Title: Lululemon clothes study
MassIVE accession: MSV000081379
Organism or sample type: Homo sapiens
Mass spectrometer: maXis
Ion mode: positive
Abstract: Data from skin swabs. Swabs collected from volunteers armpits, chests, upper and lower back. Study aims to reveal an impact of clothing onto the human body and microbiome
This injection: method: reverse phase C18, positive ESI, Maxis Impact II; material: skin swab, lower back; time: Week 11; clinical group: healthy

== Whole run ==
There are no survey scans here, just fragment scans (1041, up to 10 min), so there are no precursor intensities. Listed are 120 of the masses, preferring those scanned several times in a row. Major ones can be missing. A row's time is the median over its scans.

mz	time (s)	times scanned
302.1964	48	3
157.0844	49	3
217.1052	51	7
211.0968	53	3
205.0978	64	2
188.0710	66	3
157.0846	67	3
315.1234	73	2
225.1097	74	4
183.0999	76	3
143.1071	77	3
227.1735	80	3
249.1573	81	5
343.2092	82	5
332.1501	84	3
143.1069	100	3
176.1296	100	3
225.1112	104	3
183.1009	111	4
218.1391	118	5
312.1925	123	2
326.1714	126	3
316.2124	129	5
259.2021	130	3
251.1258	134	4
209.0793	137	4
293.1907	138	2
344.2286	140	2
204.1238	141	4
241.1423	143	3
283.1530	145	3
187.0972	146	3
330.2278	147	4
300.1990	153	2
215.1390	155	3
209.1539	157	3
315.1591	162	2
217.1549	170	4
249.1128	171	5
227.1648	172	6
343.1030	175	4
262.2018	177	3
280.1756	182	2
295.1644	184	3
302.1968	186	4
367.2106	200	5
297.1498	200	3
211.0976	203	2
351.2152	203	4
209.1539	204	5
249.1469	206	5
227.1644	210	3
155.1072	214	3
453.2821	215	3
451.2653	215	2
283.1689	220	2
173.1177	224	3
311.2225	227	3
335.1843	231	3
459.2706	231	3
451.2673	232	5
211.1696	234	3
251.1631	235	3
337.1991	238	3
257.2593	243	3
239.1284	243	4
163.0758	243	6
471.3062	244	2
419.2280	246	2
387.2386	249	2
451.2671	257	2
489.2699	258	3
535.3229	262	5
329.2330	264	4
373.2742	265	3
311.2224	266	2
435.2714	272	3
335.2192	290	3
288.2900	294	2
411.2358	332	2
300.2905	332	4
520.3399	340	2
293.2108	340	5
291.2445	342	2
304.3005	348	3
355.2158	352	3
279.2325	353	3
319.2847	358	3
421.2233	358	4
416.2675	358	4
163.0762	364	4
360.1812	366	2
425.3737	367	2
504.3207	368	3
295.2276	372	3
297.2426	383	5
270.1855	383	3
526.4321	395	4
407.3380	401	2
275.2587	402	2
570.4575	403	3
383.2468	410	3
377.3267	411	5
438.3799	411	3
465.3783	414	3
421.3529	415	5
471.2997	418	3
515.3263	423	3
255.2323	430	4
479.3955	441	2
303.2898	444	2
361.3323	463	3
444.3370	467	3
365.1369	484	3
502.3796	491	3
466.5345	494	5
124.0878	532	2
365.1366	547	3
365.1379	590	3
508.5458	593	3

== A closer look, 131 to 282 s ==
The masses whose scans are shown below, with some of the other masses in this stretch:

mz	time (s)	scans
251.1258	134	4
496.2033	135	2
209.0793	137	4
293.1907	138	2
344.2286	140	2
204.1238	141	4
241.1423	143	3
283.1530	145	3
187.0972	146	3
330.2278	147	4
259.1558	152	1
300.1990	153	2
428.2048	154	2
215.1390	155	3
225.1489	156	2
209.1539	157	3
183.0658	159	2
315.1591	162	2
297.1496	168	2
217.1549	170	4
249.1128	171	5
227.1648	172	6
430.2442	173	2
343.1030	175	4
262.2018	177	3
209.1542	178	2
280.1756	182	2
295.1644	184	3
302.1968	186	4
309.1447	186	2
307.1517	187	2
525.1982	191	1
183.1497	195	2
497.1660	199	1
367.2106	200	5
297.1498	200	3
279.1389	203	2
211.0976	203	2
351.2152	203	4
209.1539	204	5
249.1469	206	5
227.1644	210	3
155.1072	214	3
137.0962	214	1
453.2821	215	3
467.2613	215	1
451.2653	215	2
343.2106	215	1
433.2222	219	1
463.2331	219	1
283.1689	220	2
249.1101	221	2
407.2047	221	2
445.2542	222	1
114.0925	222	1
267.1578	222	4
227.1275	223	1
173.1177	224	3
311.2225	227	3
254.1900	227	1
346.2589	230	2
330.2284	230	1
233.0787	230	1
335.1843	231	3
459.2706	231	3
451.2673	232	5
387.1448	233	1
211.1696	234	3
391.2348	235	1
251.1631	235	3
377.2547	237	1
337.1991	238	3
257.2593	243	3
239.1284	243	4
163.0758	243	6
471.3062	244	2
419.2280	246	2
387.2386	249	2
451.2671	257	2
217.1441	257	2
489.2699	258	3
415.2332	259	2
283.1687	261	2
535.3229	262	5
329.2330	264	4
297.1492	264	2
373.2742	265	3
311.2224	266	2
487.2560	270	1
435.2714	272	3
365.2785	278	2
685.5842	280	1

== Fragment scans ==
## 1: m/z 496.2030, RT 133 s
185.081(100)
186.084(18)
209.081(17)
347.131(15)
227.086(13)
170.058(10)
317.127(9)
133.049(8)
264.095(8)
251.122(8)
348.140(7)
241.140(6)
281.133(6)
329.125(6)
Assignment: Ion C20H34NO13+, likely [M+NH4]+ of C20H30O13; structure open. (p = 0.90).
Peak formulas, by exact mass: 133.049 C5H9O4+; 170.058 C11H8NO+; 185.081 C9H13O4+; 209.081 C11H13O4+; 227.086 C18H11+; 329.125 C15H21O8+ (C5H13NO5 lost); 347.131 C15H23O9+ (C5H11NO4 lost)

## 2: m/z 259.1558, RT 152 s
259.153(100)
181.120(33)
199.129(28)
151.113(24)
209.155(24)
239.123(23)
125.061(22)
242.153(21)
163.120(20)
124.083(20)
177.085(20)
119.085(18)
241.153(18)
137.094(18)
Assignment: Best ion formula, uncertain: C13H23O5+. This scan alone may not settle the call. Some main peaks are unassigned, so the spectrum may be mixed.

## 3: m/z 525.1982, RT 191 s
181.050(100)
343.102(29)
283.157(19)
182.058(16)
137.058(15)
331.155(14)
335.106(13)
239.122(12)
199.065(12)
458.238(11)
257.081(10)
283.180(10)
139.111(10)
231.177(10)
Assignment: Best ion formula, uncertain: C25H33O12+. (p = 0.52).
Peak formulas, by exact mass: 137.058 C8H9O2+; 139.111 C9H15O+; 181.050 C9H9O4+; 231.177 C16H23O+; 257.081 C15H13O4+; 283.157 C15H23O5+; 331.155 C19H23O5+ (C6H10O7 lost); 343.102 C15H19O9+ (C10H14O3 lost)

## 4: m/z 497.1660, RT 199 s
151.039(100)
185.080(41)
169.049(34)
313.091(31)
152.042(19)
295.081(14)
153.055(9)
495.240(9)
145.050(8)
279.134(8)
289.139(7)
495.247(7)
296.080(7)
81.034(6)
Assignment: Ion C23H29O12+, likely [M+H]+ of C23H28O12; structure open. (p = 0.95). Likely class: Tannins.
Ranked candidates for C23H28O12 [M+H]+: COc1cc(C(=O)OCC2OC(Oc3cc(OC)c(OC)c(OC)c3)C(O)C(O)C2O)ccc1O: 0.44; none of these: 0.56
Peak formulas, by exact mass: 81.034 C5H5O+; 145.050 C6H9O4+; 151.039 C8H7O3+; 153.055 C8H9O3+; 169.049 C8H9O4+; 185.080 C9H13O4+; 295.081 C14H15O7+; 313.091 C14H17O8+ (C9H12O4 lost)

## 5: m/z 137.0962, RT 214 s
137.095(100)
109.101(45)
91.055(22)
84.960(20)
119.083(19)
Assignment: Ion C9H13O+, likely [M+H]+ of C9H12O; structure open. (p = 0.78).
Ranked candidates for C9H12O [M+H]+: 4-ethenylcyclohexene-1-carbaldehyde, C=CC1CC=C(C=O)CC1: 0.04; 4,5-dimethylspiro[2.4]hept-5-en-7-one, CC1=CC(=O)C2(CC2)C1C: 0.04; 3-methyl-2-prop-1-enylcyclopent-2-en-1-one, CC=CC1=C(C)CCC1=O: 0.04; 1,2,3,5,6,7-Hexahydro-inden-4-one, O=C1CCCC2=C1CCC2: 0.04; 1-ethenylcyclohex-3-ene-1-carbaldehyde, C=CC1(C=O)CC=CCC1: 0.04; none of these: 0.80
Peak formulas, by exact mass: 91.055 C7H7+ (C2H6O lost); 109.101 C8H13+ (CO lost); 137.095 precursor

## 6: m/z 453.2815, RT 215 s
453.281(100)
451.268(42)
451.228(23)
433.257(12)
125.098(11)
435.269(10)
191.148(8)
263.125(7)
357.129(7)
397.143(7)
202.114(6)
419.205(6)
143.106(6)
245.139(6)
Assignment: Neutral losses: H2O to 435.269.

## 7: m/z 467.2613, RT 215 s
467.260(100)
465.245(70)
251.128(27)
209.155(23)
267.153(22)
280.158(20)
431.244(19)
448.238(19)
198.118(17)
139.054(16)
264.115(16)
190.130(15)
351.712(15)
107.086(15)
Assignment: Neutral losses: 2 H2O to 431.244.

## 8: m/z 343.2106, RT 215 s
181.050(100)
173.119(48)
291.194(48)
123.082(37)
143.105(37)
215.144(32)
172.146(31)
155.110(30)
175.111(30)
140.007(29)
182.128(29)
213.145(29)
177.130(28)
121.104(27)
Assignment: Best ion formula, uncertain: C18H31O6+. This spectrum alone may not be enough to confirm it. Some main peaks are unassigned, so the spectrum may be mixed.

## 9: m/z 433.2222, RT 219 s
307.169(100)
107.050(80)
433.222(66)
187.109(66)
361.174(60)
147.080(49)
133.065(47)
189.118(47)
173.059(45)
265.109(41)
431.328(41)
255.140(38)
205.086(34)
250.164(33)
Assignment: Best ion formula, uncertain: C24H33O7+. This scan alone may not settle the call.

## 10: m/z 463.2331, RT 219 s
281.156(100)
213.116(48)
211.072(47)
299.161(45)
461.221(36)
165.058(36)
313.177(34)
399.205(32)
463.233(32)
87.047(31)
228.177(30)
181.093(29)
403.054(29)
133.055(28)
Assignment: Composition C25H35O8+; not identified further. This scan alone may not settle the call. Some main peaks are unassigned, so the spectrum may be mixed.

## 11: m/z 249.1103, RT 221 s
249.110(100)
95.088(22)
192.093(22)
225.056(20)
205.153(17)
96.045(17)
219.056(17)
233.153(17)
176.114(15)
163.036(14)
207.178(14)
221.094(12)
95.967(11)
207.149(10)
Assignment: Best ion formula, uncertain: C12H18NaO4+. This ion alone may not settle the call. Some main peaks are unassigned, so the spectrum may be mixed.

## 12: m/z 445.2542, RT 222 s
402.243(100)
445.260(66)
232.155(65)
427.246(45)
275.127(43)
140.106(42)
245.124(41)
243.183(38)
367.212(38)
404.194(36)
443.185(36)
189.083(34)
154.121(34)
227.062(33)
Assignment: Neutral losses: H2O to 427.246.

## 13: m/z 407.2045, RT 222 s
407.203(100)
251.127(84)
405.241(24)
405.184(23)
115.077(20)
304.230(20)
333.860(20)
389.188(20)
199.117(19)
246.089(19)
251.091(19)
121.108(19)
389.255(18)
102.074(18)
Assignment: Best ion formula, uncertain: C20H32NaO7+. This spectrum alone may not be enough to confirm it.

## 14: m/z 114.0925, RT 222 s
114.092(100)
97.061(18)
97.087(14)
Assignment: Composition C6H12NO+; not identified further. This scan alone may not settle the call.

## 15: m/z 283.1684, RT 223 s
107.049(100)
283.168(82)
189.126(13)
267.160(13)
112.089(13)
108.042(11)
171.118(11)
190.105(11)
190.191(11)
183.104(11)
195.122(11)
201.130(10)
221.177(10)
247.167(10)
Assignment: Best ion formula, uncertain: C19H23O2+. (p = 0.57).
Ranked candidates: Centrolobol, Oc1ccc(CCCCC(O)CCc2ccc(O)cc2)cc1 as [M+H-H2O]+: 0.04; 4-[1-(4-hydroxyphenyl)-4-methylcyclohexyl]phenol, CC1CCC(c2ccc(O)cc2)(c2ccc(O)cc2)CC1 as [M+H]+: 0.04; 4-[1-(4-hydroxyphenyl)-3-methylcyclohexyl]phenol, CC1CCCC(c2ccc(O)cc2)(c2ccc(O)cc2)C1 as [M+H]+: 0.03; none of these: 0.89
Peak formulas, by exact mass: 107.049 C7H7O+ (C12H16O lost); 171.118 C13H15+ (C6H8O2 lost); 189.126 C13H17O+ (C6H6O lost); 283.168 precursor

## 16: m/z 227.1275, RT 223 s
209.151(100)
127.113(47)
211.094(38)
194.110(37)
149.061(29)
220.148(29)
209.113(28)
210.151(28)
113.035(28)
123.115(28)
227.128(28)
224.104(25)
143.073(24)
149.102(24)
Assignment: Composition C12H19O4+; not identified further. This scan alone may not settle the call. Some main peaks are unassigned, so the spectrum may be mixed.

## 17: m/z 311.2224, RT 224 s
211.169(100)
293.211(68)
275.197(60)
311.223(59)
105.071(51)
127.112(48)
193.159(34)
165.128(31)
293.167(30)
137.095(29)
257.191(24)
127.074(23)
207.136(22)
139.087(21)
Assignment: Best ion formula, uncertain: C18H31O4+. (p = 0.81).
Peak formulas, by exact mass: 105.071 C8H9+; 127.074 C7H11O2+ (C11H20O2 lost); 127.112 C8H15O+ (C10H16O3 lost); 137.095 C9H13O+ (C9H18O3 lost); 165.128 C11H17O+ (C7H14O3 lost); 193.159 C13H21O+ (C5H10O3 lost); 207.136 C13H19O2+ (C5H12O2 lost); 211.169 C13H23O2+ (C5H8O2 lost); 257.191 C18H25O+ (3 H2O lost); 293.211 C18H29O3+ (H2O lost); 311.223 precursor

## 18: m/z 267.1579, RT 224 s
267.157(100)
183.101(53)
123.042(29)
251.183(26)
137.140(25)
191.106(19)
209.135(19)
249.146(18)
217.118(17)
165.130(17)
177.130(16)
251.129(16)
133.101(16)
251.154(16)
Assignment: Best ion formula, uncertain: C15H23O4+.

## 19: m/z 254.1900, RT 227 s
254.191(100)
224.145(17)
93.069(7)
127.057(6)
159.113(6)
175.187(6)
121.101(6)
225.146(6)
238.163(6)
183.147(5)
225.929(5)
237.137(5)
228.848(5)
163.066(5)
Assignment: Best ion formula, uncertain: C18H24N+.

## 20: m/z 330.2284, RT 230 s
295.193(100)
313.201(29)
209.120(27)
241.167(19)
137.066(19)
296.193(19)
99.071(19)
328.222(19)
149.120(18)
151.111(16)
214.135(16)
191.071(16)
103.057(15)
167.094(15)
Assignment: Best ion formula, uncertain: C17H32NO5+. This scan alone may not settle the call.

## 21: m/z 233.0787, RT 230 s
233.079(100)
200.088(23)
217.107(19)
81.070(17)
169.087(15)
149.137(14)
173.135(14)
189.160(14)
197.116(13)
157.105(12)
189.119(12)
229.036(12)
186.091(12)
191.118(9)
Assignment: Best ion formula, uncertain: C11H14NaO4+. This ion alone may not settle the call.

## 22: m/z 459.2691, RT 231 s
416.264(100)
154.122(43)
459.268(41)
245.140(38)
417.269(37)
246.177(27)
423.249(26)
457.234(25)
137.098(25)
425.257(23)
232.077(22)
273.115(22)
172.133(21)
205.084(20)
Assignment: Neutral losses: 2 H2O to 423.249, HNCO to 416.264.

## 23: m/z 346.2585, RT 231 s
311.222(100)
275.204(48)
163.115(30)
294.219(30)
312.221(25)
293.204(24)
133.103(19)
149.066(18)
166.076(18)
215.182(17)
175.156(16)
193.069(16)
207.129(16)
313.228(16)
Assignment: Best ion formula, uncertain: C18H36NO5+. This scan alone may not settle the call. Some main peaks are unassigned, so the spectrum may be mixed.

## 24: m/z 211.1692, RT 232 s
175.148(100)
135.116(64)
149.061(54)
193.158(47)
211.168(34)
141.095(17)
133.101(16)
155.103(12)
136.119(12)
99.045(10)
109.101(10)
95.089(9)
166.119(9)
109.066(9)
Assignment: Ion C13H23O2+, likely [M+H]+ of C13H22O2; structure open. This scan alone may not settle the call. (p = 0.92).
Peak formulas, by exact mass: 99.045 C5H7O2+ (C8H16 lost); 109.066 C7H9O+ (C6H14O lost); 109.101 C8H13+ (C5H10O2 lost); 133.101 C10H13+; 135.116 C10H15+ (C3H8O2 lost); 175.148 C13H19+ (2 H2O lost); 193.158 C13H21O+ (H2O lost); 211.168 precursor

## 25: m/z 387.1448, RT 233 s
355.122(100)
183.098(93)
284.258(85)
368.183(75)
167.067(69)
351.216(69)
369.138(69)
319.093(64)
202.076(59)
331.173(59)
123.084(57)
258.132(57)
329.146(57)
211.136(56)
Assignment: Best ion formula, uncertain: C21H23O7+. This scan alone may not settle the call. Some main peaks are unassigned, so the spectrum may be mixed.

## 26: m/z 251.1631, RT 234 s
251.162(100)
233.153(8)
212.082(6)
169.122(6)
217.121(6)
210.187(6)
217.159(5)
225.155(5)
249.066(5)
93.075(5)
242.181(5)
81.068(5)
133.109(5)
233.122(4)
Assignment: Best ion formula, uncertain: C15H23O3+.

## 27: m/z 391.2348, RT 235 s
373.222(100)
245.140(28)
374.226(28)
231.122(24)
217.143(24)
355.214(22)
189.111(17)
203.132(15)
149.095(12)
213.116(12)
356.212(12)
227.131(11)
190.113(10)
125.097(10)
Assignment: Best ion formula, uncertain: C19H35O8+.
Peak formulas, by exact mass: 125.097 C8H13O+; 149.095 C10H13O+; 189.111 C9H17O4+; 217.143 C11H21O4+ (C8H14O4 lost); 227.131 C12H19O4+ (C7H16O4 lost); 231.122 C11H19O5+ (C8H16O3 lost); 245.140 C12H21O5+ (C7H14O3 lost); 355.214 C19H31O6+ (2 H2O lost); 373.222 C19H33O7+ (H2O lost)

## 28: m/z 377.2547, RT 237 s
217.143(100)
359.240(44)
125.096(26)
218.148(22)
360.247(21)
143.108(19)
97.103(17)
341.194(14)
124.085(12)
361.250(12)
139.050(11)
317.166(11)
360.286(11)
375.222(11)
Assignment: Best ion formula, uncertain: C19H37O7+.
Peak formulas, by exact mass: 97.103 C7H13+; 125.096 C8H13O+; 143.108 C8H15O2+; 217.143 C11H21O4+ (C8H16O3 lost); 359.240 C19H35O6+ (H2O lost)

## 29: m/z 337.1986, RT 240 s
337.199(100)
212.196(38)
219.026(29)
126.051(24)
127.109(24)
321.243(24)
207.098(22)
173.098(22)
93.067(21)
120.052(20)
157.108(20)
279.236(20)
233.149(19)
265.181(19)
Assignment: Best ion formula, uncertain: C15H25N6O3+. This scan alone may not settle the call.

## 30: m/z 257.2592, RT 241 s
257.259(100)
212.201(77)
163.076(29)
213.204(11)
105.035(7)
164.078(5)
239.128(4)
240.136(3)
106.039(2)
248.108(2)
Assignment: Tentatively N-[3-(dimethylamino)propyl]decanamide, CCCCCCCCCC(=O)NCCCN(C)C (C15H32N2O, [M+H]+). (p = 0.68). Likely class: Fatty Acyls.
Ranked candidates for C15H32N2O [M+H]+: N-[3-(dimethylamino)propyl]decanamide, CCCCCCCCCC(=O)NCCCN(C)C: 0.68; none of these: 0.32
Peak formulas, by exact mass: 212.201 C13H26NO+ (C2H7N lost); 257.259 precursor

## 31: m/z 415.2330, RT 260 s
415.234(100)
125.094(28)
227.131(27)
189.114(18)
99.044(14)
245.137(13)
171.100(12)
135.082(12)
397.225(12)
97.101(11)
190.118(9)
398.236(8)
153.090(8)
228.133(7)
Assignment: Composition C21H35O8+; not identified further. May be an in-source fragment. (p = 0.93).
Peak formulas, by exact mass: 97.101 C7H13+; 99.044 C5H7O2+; 125.094 C8H13O+; 135.082 C9H11O+; 153.090 C9H13O2+; 171.100 C9H15O3+; 189.114 C9H17O4+; 245.137 C12H21O5+ (C9H14O3 lost); 397.225 C21H33O7+ (H2O lost); 415.234 precursor

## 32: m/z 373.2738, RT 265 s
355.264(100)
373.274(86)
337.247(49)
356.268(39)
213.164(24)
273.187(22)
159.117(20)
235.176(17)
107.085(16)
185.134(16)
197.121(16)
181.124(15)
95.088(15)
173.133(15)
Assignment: Composition C24H37O3+; not identified further. (p = 0.99). Likely class: Steroids and steroid derivatives.
Peak formulas, by exact mass: 107.085 C8H11+; 159.117 C12H15+; 173.133 C13H17+; 181.124 C11H17O2+ (C13H20O lost); 185.134 C14H17+ (C10H20O3 lost); 213.164 C16H21+ (C8H16O3 lost); 273.187 C18H25O2+ (C6H12O lost); 355.264 C24H35O2+ (H2O lost); 373.274 precursor

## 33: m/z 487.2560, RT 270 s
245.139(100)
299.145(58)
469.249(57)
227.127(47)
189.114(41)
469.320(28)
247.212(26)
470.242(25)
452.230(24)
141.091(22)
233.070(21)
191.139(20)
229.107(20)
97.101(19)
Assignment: Neutral losses: H2O to 469.249. Small ions: 97.101 C7H13+. Tentative formulas, best first: C25H35N4O6+ 0.11.

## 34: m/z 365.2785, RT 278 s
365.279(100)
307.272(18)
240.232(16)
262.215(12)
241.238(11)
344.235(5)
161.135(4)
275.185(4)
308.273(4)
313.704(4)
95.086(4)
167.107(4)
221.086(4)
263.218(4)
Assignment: [M+Na]+ of C19H38N2O3: Lauramidopropyl betaine, CCCCCCCCCCCC(=O)NCCC[N+](C)(C)CC(=O)[O-], or an isomer much like it. This scan alone may not settle the call. (p = 0.93).
Peak formulas, by exact mass: 95.086 C7H11+; 167.107 C10H15O2+; 240.232 C15H30NO+ (C4H8NNaO2 lost); 365.279 precursor

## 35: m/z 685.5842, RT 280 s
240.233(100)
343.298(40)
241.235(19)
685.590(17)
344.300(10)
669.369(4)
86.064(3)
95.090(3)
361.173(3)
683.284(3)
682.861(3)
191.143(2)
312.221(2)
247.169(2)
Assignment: Comes out with scan 34, and together they fit one molecule, C19H38N2O3, as [M+Na]+ there and [2M+H]+ here. The ion is then C38H77N4O6+.
Peak formulas, by exact mass: 240.233 C15H30NO+; 685.590 precursor

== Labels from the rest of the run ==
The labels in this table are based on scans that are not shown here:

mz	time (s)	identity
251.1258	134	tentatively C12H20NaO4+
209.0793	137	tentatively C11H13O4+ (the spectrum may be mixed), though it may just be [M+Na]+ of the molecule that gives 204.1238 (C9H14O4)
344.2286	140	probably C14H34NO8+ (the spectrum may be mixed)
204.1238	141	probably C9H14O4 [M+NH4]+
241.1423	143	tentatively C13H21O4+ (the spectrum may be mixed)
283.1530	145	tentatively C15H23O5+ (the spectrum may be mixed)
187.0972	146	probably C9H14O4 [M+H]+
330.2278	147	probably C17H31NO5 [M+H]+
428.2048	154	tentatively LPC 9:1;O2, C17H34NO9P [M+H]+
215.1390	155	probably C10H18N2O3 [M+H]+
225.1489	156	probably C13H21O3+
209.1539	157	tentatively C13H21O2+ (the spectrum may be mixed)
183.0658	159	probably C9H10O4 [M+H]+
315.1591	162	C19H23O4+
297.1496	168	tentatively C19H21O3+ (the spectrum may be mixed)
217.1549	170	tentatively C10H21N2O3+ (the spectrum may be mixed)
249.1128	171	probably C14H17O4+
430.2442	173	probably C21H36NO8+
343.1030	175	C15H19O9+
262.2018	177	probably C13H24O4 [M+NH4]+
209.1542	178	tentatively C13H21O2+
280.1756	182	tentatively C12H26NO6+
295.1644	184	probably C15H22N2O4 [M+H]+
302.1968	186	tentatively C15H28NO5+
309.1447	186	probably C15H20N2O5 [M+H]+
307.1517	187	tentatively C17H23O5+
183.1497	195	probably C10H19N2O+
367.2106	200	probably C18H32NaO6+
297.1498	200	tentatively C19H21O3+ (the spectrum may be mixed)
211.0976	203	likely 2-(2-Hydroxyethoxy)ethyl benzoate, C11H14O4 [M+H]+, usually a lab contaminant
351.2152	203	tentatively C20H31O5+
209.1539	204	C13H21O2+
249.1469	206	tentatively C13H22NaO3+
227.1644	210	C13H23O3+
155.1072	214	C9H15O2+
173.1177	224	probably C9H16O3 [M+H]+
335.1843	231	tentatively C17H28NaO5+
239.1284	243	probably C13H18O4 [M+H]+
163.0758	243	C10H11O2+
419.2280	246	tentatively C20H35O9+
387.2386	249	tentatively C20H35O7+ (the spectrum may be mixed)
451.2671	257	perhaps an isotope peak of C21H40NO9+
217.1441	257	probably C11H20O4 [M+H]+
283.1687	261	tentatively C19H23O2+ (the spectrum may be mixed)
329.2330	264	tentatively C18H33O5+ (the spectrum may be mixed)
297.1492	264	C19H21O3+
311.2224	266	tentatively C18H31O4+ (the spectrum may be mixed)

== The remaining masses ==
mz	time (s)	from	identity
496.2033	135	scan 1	probably C20H30O13 [M+NH4]+
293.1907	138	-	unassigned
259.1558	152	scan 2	tentatively C13H23O5+ (the spectrum may be mixed)
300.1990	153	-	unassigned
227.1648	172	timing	probably [M+H-H2O]+ of the molecule that gives 262.2018 (C13H24O4)
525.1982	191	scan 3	tentatively C25H33O12+
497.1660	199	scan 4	probably C23H28O12 [M+H]+
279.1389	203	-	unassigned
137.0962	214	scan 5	probably C9H12O [M+H]+
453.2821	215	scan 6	unassigned
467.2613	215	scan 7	unassigned
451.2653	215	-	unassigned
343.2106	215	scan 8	tentatively C18H31O6+ (the spectrum may be mixed)
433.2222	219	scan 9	tentatively C24H33O7+
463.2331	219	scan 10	probably C25H35O8+ (the spectrum may be mixed)
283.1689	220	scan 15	tentatively C19H23O2+
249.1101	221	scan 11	tentatively C12H18NaO4+ (the spectrum may be mixed)
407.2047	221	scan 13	tentatively C20H32NaO7+
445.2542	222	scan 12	unassigned
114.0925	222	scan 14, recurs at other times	probably C6H12NO+ (perhaps background, or a peak's tail)
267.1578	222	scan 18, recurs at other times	tentatively C15H23O4+ (perhaps background, or a peak's tail)
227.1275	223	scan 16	probably C12H19O4+ (the spectrum may be mixed)
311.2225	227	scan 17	tentatively C18H31O4+
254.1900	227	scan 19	tentatively C18H24N+
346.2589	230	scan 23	tentatively C18H36NO5+ (the spectrum may be mixed)
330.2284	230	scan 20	tentatively C17H32NO5+
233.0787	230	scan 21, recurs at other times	tentatively C11H14NaO4+ (perhaps background, or a peak's tail)
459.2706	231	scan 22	unassigned
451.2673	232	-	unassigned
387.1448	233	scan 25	tentatively C21H23O7+ (the spectrum may be mixed)
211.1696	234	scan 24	probably C13H22O2 [M+H]+
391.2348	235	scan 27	tentatively C19H35O8+
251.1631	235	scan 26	tentatively C15H23O3+
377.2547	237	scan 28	tentatively C19H37O7+
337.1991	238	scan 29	tentatively C15H25N6O3+
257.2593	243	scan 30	tentatively N-[3-(dimethylamino)propyl]decanamide, C15H32N2O [M+H]+, usually a lab contaminant
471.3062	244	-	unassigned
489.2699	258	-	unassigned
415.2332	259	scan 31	probably C21H35O8+
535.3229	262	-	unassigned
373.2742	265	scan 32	C24H37O3+
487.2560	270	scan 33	unassigned
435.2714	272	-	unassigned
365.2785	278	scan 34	likely Lauramidopropyl betaine or an isomer, C19H38N2O3 [M+Na]+, usually a lab contaminant
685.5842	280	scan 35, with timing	probably [2M+H]+ of the molecule that gives 365.2785 (likely Lauramidopropyl betaine or an isomer), usually a lab contaminant

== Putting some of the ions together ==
- At 177 s, 2 masses probably come from one molecule, C13H24O4: 262.2018 [M+NH4]+ and 227.1648 [M+H-H2O]+.
- At 278 s, 2 masses probably come from one molecule, likely Lauramidopropyl betaine or an isomer (C19H38N2O3), usually a lab contaminant: 365.2785 [M+Na]+ and 685.5842 [2M+H]+.